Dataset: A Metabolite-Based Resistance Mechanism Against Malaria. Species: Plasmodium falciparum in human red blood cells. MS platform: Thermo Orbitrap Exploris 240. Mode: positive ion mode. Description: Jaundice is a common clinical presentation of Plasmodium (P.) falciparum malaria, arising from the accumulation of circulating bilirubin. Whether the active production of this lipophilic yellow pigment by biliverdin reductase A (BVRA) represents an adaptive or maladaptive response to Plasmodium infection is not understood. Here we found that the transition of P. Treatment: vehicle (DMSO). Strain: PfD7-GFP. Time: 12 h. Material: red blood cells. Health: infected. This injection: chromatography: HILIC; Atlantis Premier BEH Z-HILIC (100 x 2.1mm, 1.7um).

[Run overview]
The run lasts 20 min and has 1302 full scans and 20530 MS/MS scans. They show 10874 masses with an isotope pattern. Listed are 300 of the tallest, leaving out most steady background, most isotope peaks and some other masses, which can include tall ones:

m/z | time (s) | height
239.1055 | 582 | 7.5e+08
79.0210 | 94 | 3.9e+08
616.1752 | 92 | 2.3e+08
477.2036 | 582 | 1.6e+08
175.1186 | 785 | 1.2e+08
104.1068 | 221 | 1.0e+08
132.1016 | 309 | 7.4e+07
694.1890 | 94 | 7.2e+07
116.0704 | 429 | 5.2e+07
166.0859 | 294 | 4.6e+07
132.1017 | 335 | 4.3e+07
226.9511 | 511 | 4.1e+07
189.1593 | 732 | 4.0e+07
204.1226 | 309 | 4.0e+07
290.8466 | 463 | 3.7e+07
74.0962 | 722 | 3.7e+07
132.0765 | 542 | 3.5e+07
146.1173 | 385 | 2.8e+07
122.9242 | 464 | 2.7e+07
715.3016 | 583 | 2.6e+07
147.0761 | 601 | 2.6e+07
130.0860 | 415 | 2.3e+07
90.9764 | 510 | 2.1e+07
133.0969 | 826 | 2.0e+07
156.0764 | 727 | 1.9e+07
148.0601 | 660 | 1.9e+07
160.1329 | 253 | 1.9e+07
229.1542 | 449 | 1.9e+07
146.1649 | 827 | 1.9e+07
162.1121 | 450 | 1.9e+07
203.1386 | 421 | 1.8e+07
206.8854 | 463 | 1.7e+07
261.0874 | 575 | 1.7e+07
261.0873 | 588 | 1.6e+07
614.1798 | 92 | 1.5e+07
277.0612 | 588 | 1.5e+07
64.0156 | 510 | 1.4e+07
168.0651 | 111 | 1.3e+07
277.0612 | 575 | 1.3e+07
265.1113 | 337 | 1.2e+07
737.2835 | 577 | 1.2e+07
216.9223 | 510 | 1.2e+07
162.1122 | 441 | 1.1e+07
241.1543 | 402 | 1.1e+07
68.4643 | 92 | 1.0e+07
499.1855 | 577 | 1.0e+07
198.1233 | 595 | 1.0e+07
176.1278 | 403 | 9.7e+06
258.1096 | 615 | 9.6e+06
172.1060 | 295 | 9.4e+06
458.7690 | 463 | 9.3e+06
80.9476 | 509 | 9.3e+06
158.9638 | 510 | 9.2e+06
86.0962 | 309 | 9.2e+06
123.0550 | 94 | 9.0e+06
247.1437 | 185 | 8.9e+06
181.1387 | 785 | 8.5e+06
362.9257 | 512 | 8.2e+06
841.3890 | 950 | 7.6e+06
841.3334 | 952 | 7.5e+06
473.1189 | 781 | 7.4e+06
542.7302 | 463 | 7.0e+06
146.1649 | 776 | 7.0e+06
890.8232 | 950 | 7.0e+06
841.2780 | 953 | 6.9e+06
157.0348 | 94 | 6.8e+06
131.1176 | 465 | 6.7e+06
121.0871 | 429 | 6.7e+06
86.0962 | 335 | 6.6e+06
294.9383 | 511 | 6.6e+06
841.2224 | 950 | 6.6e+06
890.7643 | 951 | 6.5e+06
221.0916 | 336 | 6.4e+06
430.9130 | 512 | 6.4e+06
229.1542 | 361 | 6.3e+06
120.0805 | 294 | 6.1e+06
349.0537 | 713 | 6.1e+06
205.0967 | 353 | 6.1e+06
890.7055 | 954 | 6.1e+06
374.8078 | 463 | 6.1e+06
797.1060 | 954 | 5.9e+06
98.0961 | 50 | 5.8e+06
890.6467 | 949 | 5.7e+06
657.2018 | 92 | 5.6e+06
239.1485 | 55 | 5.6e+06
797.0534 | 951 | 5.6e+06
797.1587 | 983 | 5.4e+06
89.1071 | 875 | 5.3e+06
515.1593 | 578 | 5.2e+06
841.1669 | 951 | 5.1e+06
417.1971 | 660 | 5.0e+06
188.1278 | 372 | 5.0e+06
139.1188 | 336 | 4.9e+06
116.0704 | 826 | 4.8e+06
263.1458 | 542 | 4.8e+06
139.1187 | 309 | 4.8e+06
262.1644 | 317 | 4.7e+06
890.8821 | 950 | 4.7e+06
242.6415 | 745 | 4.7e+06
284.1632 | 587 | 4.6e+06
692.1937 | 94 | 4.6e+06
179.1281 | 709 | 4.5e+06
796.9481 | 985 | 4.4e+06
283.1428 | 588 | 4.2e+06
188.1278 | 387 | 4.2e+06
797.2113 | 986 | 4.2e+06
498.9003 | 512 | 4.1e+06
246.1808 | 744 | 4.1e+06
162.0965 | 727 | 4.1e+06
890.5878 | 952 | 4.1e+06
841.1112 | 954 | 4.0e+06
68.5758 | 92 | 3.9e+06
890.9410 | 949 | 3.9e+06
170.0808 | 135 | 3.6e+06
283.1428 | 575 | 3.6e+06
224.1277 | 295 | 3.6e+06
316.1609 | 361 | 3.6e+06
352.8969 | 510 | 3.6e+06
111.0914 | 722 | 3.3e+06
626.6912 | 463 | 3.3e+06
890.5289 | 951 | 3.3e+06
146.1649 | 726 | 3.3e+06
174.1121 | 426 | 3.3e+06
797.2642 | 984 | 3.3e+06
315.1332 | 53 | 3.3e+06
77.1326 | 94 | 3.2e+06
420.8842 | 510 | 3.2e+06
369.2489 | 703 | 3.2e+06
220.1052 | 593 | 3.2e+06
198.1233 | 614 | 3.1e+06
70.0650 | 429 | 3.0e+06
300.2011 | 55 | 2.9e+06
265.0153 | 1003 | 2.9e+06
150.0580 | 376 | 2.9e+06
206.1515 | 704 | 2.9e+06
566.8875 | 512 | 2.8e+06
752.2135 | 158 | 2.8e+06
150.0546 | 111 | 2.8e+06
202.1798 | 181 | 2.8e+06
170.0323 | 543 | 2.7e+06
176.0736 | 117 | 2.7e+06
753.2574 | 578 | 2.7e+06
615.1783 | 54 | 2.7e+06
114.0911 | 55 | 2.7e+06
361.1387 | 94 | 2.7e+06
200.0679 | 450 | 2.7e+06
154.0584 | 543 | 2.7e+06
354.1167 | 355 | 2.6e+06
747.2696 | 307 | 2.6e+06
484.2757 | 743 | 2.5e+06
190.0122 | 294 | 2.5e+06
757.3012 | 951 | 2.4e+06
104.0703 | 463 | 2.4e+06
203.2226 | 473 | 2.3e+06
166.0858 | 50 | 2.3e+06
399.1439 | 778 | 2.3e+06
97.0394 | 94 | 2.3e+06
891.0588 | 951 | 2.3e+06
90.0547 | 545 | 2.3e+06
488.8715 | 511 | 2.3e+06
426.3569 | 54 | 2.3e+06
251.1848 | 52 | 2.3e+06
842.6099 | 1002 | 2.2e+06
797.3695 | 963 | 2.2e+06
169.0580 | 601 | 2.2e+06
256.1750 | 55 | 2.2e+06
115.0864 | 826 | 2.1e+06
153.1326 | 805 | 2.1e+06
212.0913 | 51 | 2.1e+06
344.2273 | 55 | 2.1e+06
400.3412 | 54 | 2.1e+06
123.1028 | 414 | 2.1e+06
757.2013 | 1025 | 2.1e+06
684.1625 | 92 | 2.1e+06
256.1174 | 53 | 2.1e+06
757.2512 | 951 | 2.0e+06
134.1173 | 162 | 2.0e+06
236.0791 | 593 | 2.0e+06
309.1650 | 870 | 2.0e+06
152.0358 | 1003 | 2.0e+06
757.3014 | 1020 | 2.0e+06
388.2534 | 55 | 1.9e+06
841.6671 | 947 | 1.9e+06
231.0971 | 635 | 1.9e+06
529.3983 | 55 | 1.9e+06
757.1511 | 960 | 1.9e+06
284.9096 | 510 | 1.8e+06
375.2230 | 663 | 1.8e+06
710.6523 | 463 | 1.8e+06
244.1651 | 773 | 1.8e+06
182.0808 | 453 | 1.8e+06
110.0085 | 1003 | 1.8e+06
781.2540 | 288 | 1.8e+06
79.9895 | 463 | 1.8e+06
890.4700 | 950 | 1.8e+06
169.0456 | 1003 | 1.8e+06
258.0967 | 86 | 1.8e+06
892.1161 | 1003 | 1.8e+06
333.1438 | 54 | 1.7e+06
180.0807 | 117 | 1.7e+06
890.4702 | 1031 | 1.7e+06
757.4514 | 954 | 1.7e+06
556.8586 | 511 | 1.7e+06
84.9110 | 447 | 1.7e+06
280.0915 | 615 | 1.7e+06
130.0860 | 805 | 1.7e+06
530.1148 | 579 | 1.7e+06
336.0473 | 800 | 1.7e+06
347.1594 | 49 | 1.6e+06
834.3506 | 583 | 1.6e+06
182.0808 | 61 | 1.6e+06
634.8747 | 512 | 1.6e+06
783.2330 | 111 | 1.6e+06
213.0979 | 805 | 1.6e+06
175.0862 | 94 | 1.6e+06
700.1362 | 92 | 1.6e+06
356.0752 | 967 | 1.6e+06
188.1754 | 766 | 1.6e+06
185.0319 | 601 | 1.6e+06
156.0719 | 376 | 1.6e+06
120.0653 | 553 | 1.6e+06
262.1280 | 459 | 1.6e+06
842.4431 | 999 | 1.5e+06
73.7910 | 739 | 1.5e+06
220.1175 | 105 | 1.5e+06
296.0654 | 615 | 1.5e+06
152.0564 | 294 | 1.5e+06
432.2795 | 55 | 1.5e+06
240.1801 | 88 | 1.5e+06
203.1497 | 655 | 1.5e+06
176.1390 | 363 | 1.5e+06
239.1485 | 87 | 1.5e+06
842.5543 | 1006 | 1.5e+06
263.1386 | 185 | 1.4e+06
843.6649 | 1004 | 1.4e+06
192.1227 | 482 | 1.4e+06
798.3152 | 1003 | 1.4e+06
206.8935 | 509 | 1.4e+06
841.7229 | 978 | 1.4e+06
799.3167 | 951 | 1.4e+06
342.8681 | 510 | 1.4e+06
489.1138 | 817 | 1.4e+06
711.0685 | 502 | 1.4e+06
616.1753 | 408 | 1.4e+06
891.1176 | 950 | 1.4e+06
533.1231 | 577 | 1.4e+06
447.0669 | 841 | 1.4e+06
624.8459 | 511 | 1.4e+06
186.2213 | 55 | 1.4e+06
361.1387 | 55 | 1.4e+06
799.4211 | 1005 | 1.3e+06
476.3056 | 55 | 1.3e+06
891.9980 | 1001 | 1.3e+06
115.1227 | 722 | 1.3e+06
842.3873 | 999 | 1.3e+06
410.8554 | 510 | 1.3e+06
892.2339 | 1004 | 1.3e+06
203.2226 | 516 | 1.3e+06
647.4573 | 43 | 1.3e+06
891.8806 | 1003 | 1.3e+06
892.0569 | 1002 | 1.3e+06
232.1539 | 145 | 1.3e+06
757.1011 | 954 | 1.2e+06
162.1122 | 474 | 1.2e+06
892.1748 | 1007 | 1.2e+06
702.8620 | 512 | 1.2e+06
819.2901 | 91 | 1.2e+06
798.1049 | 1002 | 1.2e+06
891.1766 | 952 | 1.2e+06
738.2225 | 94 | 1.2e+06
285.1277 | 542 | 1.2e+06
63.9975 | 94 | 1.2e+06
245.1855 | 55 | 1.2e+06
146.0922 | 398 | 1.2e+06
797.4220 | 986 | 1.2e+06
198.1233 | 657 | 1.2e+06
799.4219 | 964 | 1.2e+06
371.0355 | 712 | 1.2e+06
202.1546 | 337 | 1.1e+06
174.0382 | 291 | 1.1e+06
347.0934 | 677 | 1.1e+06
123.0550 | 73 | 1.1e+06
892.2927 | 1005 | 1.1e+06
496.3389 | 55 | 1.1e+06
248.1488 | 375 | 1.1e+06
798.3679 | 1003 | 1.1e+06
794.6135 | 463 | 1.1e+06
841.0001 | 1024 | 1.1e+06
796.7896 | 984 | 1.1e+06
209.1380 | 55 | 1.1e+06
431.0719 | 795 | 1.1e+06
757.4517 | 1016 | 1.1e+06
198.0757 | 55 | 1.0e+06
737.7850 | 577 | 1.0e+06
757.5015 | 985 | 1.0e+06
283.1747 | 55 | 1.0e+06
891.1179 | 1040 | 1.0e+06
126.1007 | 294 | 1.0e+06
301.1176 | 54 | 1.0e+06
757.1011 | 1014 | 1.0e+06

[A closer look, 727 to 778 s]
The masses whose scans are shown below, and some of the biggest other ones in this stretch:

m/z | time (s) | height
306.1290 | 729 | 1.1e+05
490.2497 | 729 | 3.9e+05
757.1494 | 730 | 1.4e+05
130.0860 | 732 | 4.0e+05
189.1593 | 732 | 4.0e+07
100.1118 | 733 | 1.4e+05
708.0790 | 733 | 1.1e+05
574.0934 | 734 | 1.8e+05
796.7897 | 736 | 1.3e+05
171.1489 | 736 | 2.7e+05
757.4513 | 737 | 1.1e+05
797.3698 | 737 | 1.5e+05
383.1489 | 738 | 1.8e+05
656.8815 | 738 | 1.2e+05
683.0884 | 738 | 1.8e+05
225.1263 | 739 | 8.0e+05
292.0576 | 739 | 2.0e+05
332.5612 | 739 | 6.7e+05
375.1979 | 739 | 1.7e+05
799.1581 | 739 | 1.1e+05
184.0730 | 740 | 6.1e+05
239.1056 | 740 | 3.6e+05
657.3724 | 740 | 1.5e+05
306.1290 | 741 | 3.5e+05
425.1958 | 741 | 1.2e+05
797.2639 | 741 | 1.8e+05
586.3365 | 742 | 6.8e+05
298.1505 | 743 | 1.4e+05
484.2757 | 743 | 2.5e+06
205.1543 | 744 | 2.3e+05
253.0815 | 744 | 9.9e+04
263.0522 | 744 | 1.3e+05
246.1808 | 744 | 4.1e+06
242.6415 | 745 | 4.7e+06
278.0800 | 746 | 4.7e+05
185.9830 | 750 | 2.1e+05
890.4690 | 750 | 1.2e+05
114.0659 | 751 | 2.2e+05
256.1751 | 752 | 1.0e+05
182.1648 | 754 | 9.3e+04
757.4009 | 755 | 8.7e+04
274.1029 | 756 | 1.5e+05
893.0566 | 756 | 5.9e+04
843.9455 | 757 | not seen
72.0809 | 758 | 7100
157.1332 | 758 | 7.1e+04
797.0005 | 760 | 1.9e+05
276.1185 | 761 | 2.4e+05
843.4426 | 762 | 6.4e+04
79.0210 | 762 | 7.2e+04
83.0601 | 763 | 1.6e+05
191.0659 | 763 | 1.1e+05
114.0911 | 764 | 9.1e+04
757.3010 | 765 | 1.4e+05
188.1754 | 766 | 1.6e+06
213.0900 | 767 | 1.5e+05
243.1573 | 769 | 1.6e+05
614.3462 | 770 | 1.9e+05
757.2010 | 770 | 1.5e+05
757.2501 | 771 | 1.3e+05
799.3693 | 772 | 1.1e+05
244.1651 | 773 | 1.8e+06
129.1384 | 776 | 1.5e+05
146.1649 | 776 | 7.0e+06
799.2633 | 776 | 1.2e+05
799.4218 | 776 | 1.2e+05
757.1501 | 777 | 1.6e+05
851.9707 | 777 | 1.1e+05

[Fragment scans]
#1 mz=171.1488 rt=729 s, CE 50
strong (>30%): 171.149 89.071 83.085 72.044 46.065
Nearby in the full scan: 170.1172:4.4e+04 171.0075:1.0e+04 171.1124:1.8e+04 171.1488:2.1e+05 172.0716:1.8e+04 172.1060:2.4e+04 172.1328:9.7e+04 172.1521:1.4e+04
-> C9H18N2O, seen as [M+H]+; assigned to 3-Cyclohexyl-1,1-dimethylurea, CN(C)C(=O)NC1CCCCC1. Estimated probability 0.92. Likely class: Organic carbonic acids and derivatives.
Chance of each structure for C9H18N2O [M+H]+: 3-Cyclohexyl-1,1-dimethylurea, CN(C)C(=O)NC1CCCCC1, p=0.92; none of these, p=0.08
Annotated peaks: 171.149 = C9H19N2O+ (precursor); 89.071 = C3H9N2O+ (loss of C6H10); 83.085 = C6H11+ (loss of C3H8N2O); 72.044 = C3H6NO+ (loss of C6H13N); 46.065 = C2H8N+

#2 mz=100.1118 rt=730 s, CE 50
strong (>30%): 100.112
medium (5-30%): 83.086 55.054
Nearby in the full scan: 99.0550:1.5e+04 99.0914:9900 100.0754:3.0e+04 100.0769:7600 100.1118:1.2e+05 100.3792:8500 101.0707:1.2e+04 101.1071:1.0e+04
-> Ion formula C6H14N+; adduct and structure open. Estimated probability 1.00.
Annotated peaks: 100.112 = C6H14N+ (precursor); 83.086 = C6H11+ (loss of NH3); 55.054 = C4H7+ (loss of C2H7N)

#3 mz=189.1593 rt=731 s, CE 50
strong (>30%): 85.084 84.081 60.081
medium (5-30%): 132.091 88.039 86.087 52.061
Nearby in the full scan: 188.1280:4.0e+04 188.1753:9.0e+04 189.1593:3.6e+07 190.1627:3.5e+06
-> Ion formula C9H21N2O2+; adduct and structure open. Estimated probability 1.00. Likely class: Carboxylic acids and derivatives.
Annotated peaks: 88.039 = C3H6NO2+; 84.081 = C5H10N+; 60.081 = C3H10N+

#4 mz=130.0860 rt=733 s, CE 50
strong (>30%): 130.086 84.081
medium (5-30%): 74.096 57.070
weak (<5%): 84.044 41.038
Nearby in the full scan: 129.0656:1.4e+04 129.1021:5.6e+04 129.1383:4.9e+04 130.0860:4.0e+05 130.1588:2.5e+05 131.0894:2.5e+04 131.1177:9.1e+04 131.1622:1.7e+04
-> Ion formula C6H12NO2+; adduct and structure open. Estimated probability 1.00. Likely class: Carboxylic acids and derivatives. Possibly formed in the source.
Annotated peaks: 130.086 = C6H12NO2+ (precursor); 84.081 = C5H10N+ (loss of CH2O2); 74.096 = C4H12N+ (loss of C2O2); 57.070 = C4H9+ (loss of C2H3NO2); 41.038 = C3H5+ (loss of C3H7NO2)

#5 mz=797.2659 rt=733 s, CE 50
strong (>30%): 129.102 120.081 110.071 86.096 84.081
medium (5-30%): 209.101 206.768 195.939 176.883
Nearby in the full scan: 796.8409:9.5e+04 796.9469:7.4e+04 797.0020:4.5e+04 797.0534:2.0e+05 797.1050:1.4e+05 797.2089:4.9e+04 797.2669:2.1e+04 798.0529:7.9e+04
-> By mass alone: 129.102 C6H13N2O+, 120.081 C8H10N+, 110.071 C5H8N3+, 86.096 C5H12N+, 84.081 C5H10N+. The spectrum may be mixed.

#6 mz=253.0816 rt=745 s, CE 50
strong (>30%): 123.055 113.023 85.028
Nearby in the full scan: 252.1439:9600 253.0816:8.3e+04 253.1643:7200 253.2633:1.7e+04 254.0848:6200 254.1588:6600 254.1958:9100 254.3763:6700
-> Ion formula C11H13N2O5+; adduct and structure open. Estimated probability 0.99.
Annotated peaks: 123.055 = C6H7N2O+; 113.023 = C5H5O3+; 85.028 = C4H5O2+

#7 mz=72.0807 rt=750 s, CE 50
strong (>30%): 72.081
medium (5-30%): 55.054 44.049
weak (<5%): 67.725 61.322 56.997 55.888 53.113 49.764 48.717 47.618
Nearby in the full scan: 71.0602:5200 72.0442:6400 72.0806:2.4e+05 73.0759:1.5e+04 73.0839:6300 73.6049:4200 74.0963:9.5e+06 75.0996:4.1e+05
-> Likely formula C4H9N ([M+H]+, ion C4H10N+).

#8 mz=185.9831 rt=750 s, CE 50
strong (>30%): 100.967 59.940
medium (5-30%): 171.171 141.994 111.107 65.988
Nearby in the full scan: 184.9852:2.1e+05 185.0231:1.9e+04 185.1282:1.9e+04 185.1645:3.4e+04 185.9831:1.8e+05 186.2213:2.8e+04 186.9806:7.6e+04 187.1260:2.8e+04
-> Likely inorganic or metal-containing ion. This scan alone may not settle the call. Estimated probability 0.78.

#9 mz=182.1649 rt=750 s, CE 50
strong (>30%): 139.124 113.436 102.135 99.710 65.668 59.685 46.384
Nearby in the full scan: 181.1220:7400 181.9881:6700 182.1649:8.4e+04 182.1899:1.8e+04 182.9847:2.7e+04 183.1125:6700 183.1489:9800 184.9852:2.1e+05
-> Ion formula C10H20N3+; adduct and structure open. This scan alone may not settle the call. Some main peaks are unassigned, so the spectrum may be mixed.

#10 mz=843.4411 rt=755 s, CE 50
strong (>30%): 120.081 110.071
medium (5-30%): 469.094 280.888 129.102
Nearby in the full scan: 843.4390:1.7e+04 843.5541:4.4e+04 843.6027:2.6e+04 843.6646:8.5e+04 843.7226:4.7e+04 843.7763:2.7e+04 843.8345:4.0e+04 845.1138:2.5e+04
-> By mass alone: 129.102 C6H13N2O+, 120.081 C8H10N+, 110.071 C5H8N3+. The spectrum may be mixed.

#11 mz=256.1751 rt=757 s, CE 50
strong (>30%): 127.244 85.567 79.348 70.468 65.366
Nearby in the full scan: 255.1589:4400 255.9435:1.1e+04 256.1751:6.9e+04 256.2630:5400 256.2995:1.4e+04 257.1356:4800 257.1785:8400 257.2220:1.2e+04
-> Ion formula C10H26NO6+; adduct and structure open. Another ion of the same compound would help confirm this. Some main peaks are unassigned, so the spectrum may be mixed.

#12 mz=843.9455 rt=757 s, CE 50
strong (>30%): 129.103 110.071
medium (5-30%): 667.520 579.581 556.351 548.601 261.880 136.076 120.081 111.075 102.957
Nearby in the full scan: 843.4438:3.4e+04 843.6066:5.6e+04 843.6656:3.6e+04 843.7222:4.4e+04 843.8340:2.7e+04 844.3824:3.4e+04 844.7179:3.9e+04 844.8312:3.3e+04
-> By mass alone: 136.076 C8H10NO+, 120.081 C8H10N+, 110.071 C5H8N3+.

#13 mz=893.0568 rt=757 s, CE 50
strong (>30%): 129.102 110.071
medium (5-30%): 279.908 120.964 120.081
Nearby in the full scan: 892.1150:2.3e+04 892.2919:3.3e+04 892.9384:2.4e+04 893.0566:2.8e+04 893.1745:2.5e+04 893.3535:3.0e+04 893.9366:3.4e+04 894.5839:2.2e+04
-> By mass alone: 129.102 C6H13N2O+, 120.081 C8H10N+, 110.071 C5H8N3+. The spectrum may be mixed.

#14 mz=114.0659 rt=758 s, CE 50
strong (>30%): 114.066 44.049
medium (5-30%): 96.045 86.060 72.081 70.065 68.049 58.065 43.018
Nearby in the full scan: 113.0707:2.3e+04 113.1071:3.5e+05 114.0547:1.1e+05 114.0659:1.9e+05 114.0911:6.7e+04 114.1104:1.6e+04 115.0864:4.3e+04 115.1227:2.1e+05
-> [M+H]+ of C4H7N3O, probably Creatinine, CN1CC(=O)NC1=N. Estimated probability 0.86. Likely class: Carboxylic acids and derivatives. The spectrum may be mixed.
Chance of each structure for C4H7N3O [M+H]+: Creatinine, CN1CC(=O)NC1=N, p=0.86; none of these, p=0.14
Annotated peaks: 114.066 = C4H8N3O+ (precursor); 58.065 = C3H8N+ (loss of CN2O); 44.049 = C2H6N+ (loss of C2H2N2O); 43.018 = C2H3O+ (loss of C2H5N3)

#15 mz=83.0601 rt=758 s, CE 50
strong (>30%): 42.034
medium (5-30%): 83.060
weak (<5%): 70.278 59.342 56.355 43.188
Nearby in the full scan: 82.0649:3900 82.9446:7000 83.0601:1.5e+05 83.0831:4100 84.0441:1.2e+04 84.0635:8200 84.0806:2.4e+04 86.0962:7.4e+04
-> Ion formula C4H7N2+; adduct and structure open. This scan alone may not settle the call. Estimated probability 0.96.
Annotated peaks: 83.060 = C4H7N2+ (precursor); 42.034 = C2H4N+ (loss of C2H3N)

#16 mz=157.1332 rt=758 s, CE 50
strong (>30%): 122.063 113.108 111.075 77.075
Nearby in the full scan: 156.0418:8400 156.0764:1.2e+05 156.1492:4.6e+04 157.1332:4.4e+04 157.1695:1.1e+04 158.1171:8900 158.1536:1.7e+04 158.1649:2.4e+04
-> Ion formula C8H17N2O+; adduct and structure open. This scan alone may not settle the call. Some main peaks are unassigned, so the spectrum may be mixed.

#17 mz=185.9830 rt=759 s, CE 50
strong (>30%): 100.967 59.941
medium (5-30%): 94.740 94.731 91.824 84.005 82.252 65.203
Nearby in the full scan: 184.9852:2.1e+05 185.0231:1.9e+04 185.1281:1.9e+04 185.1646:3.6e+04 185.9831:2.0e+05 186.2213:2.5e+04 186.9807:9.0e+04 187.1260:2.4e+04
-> Likely inorganic or metal-containing ion. This scan alone may not settle the call. Estimated probability 0.78.

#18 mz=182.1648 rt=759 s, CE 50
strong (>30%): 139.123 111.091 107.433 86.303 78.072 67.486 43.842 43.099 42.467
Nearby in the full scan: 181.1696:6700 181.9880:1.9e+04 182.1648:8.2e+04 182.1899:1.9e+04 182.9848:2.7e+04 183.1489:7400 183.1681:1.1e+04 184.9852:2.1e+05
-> Likely formula C10H19N3 ([M+H]+, ion C10H20N3+). Some main peaks are unassigned, so the spectrum may be mixed.

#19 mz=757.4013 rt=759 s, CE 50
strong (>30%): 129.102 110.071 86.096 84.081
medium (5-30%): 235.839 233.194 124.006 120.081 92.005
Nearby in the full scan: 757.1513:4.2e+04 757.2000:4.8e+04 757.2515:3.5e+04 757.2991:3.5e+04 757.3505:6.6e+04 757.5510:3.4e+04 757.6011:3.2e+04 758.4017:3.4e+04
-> By mass alone: 129.102 C6H13N2O+, 110.071 C5H8N3+, 86.096 C5H12N+, 84.081 C5H10N+.

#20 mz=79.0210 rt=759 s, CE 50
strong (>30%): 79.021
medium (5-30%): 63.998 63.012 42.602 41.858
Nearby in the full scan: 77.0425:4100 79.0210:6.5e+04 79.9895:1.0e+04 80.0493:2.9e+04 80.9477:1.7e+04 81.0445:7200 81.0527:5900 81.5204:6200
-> Ion formula C2H7OS+; adduct and structure open. This scan alone may not settle the call.

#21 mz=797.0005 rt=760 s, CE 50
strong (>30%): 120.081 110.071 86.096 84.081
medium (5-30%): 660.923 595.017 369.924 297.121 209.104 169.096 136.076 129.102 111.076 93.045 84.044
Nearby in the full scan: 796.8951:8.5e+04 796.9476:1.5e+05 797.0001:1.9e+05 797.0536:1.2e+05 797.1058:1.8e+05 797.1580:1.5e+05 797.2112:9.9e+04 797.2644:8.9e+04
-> By mass alone: 136.076 C8H10NO+, 129.102 C6H13N2O+, 120.081 C8H10N+, 110.071 C5H8N3+, 93.045 C5H5N2+, 86.096 C5H12N+, 84.081 C5H10N+, 84.044 C4H6NO+. The spectrum may be mixed.

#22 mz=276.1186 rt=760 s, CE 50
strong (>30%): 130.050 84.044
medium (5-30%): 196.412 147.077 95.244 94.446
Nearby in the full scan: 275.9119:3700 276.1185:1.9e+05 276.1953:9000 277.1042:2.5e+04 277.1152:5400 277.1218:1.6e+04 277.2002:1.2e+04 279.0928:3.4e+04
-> Ion formula C10H18N3O6+; adduct and structure open. Estimated probability 1.00. Likely class: Carboxylic acids and derivatives.
Annotated peaks: 147.077 = C5H11N2O3+; 130.050 = C5H8NO3+; 84.044 = C4H6NO+

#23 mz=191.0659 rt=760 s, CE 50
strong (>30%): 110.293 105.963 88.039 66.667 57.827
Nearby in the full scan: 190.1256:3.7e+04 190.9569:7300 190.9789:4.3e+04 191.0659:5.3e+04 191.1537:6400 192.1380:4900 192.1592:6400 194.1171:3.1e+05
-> Ion formula C6H11N2O5+; adduct and structure open. Some main peaks are unassigned, so the spectrum may be mixed. The spectrum may be mixed.

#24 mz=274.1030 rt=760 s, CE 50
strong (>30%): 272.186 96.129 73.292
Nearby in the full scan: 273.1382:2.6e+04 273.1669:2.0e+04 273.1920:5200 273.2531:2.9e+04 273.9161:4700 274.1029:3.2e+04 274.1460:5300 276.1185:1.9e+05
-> Best ion formula, uncertain: C10H16N3O6+. This scan alone may not settle the call. Some main peaks are unassigned, so the spectrum may be mixed.

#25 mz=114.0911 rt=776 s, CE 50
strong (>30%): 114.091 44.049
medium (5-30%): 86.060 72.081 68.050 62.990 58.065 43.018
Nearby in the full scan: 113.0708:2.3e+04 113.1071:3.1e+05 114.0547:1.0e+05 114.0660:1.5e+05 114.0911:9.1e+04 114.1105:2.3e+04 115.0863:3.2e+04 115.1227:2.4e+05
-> Ion formula C6H12NO+; adduct and structure open. Possibly formed in the source. Estimated probability 0.97.
Annotated peaks: 114.091 = C6H12NO+ (precursor); 86.060 = C4H8NO+ (loss of C2H4); 72.081 = C4H10N+ (loss of C2H2O); 68.050 = C4H6N+ (loss of C2H6O); 58.065 = C3H8N+ (loss of C3H4O); 44.049 = C2H6N+ (loss of C4H6O); 43.018 = C2H3O+ (loss of C4H9N)

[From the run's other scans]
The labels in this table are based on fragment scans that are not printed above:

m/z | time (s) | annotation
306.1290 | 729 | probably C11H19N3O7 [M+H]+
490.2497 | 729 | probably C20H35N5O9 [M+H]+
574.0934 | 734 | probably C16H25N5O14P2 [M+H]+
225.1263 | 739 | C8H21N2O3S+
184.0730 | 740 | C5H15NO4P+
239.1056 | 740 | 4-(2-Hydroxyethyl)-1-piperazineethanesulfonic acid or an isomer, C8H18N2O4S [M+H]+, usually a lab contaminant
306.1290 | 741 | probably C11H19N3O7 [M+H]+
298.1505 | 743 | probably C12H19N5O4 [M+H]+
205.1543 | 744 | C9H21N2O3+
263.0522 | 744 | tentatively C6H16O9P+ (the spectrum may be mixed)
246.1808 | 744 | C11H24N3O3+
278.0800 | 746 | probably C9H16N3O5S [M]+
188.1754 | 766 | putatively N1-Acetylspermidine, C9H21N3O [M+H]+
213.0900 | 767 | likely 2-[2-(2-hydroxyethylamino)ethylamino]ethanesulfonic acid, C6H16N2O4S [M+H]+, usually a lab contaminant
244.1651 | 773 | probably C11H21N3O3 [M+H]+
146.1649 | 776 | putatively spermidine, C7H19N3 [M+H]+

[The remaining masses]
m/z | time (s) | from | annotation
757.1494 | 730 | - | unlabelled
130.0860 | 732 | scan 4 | C6H12NO2+
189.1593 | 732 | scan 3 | C9H21N2O2+
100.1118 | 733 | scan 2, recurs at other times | C6H14N+ (perhaps background, or a peak's tail)
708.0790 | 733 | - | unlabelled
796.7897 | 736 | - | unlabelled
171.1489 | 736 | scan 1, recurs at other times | 3-Cyclohexyl-1,1-dimethylurea, C9H18N2O [M+H]+ (perhaps background, or a peak's tail)
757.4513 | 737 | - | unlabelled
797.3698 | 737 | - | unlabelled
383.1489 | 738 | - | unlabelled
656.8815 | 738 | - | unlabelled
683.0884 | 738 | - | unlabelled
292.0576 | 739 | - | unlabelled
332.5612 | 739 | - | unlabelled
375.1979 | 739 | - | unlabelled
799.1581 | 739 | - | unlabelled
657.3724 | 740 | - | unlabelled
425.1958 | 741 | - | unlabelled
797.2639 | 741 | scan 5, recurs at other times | unlabelled (perhaps background, or a peak's tail)
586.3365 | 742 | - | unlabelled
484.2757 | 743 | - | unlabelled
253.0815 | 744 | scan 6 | C11H13N2O5+
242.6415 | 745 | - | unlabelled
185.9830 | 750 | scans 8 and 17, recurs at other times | probably an inorganic or metal-containing ion (perhaps background, or a peak's tail)
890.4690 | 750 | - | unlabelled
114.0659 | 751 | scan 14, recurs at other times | likely Creatinine, C4H7N3O [M+H]+ (the spectrum may be mixed) (perhaps background, or a peak's tail)
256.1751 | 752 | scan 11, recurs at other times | probably C10H26NO6+ (the spectrum may be mixed) (perhaps background, or a peak's tail)
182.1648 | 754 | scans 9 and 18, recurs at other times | probably C10H19N3 [M+H]+ (the spectrum may be mixed) (perhaps background, or a peak's tail)
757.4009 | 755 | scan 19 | unlabelled
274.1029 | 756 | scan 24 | tentatively C10H16N3O6+ (the spectrum may be mixed)
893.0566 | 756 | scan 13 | unlabelled
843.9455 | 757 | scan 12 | unlabelled
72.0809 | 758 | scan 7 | probably C4H9N [M+H]+
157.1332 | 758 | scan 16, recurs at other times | probably C8H17N2O+ (the spectrum may be mixed) (perhaps background, or a peak's tail)
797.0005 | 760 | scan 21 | unlabelled
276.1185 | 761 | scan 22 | C10H18N3O6+
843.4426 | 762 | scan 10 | unlabelled
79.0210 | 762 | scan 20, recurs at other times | probably C2H7OS+ (perhaps background, or a peak's tail)
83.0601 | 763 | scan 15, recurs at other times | probably C4H7N2+ (perhaps background, or a peak's tail)
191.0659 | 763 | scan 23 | probably C6H11N2O5+ (the spectrum may be mixed)
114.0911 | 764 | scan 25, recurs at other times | C6H12NO+ (perhaps background, or a peak's tail)
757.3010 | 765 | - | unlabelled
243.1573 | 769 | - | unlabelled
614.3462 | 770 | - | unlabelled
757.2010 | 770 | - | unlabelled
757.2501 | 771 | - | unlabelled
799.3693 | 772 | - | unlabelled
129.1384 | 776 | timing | probably [M+H-NH3]+ of the molecule that gives 146.1649 (putatively spermidine)
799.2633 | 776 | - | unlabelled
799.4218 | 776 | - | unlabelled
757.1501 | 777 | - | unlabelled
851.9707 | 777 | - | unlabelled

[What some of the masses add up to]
- At 776 s, 2 masses probably come from one molecule, putatively spermidine (C7H19N3): 146.1649 [M+H]+ and 129.1384 [M+H-NH3]+.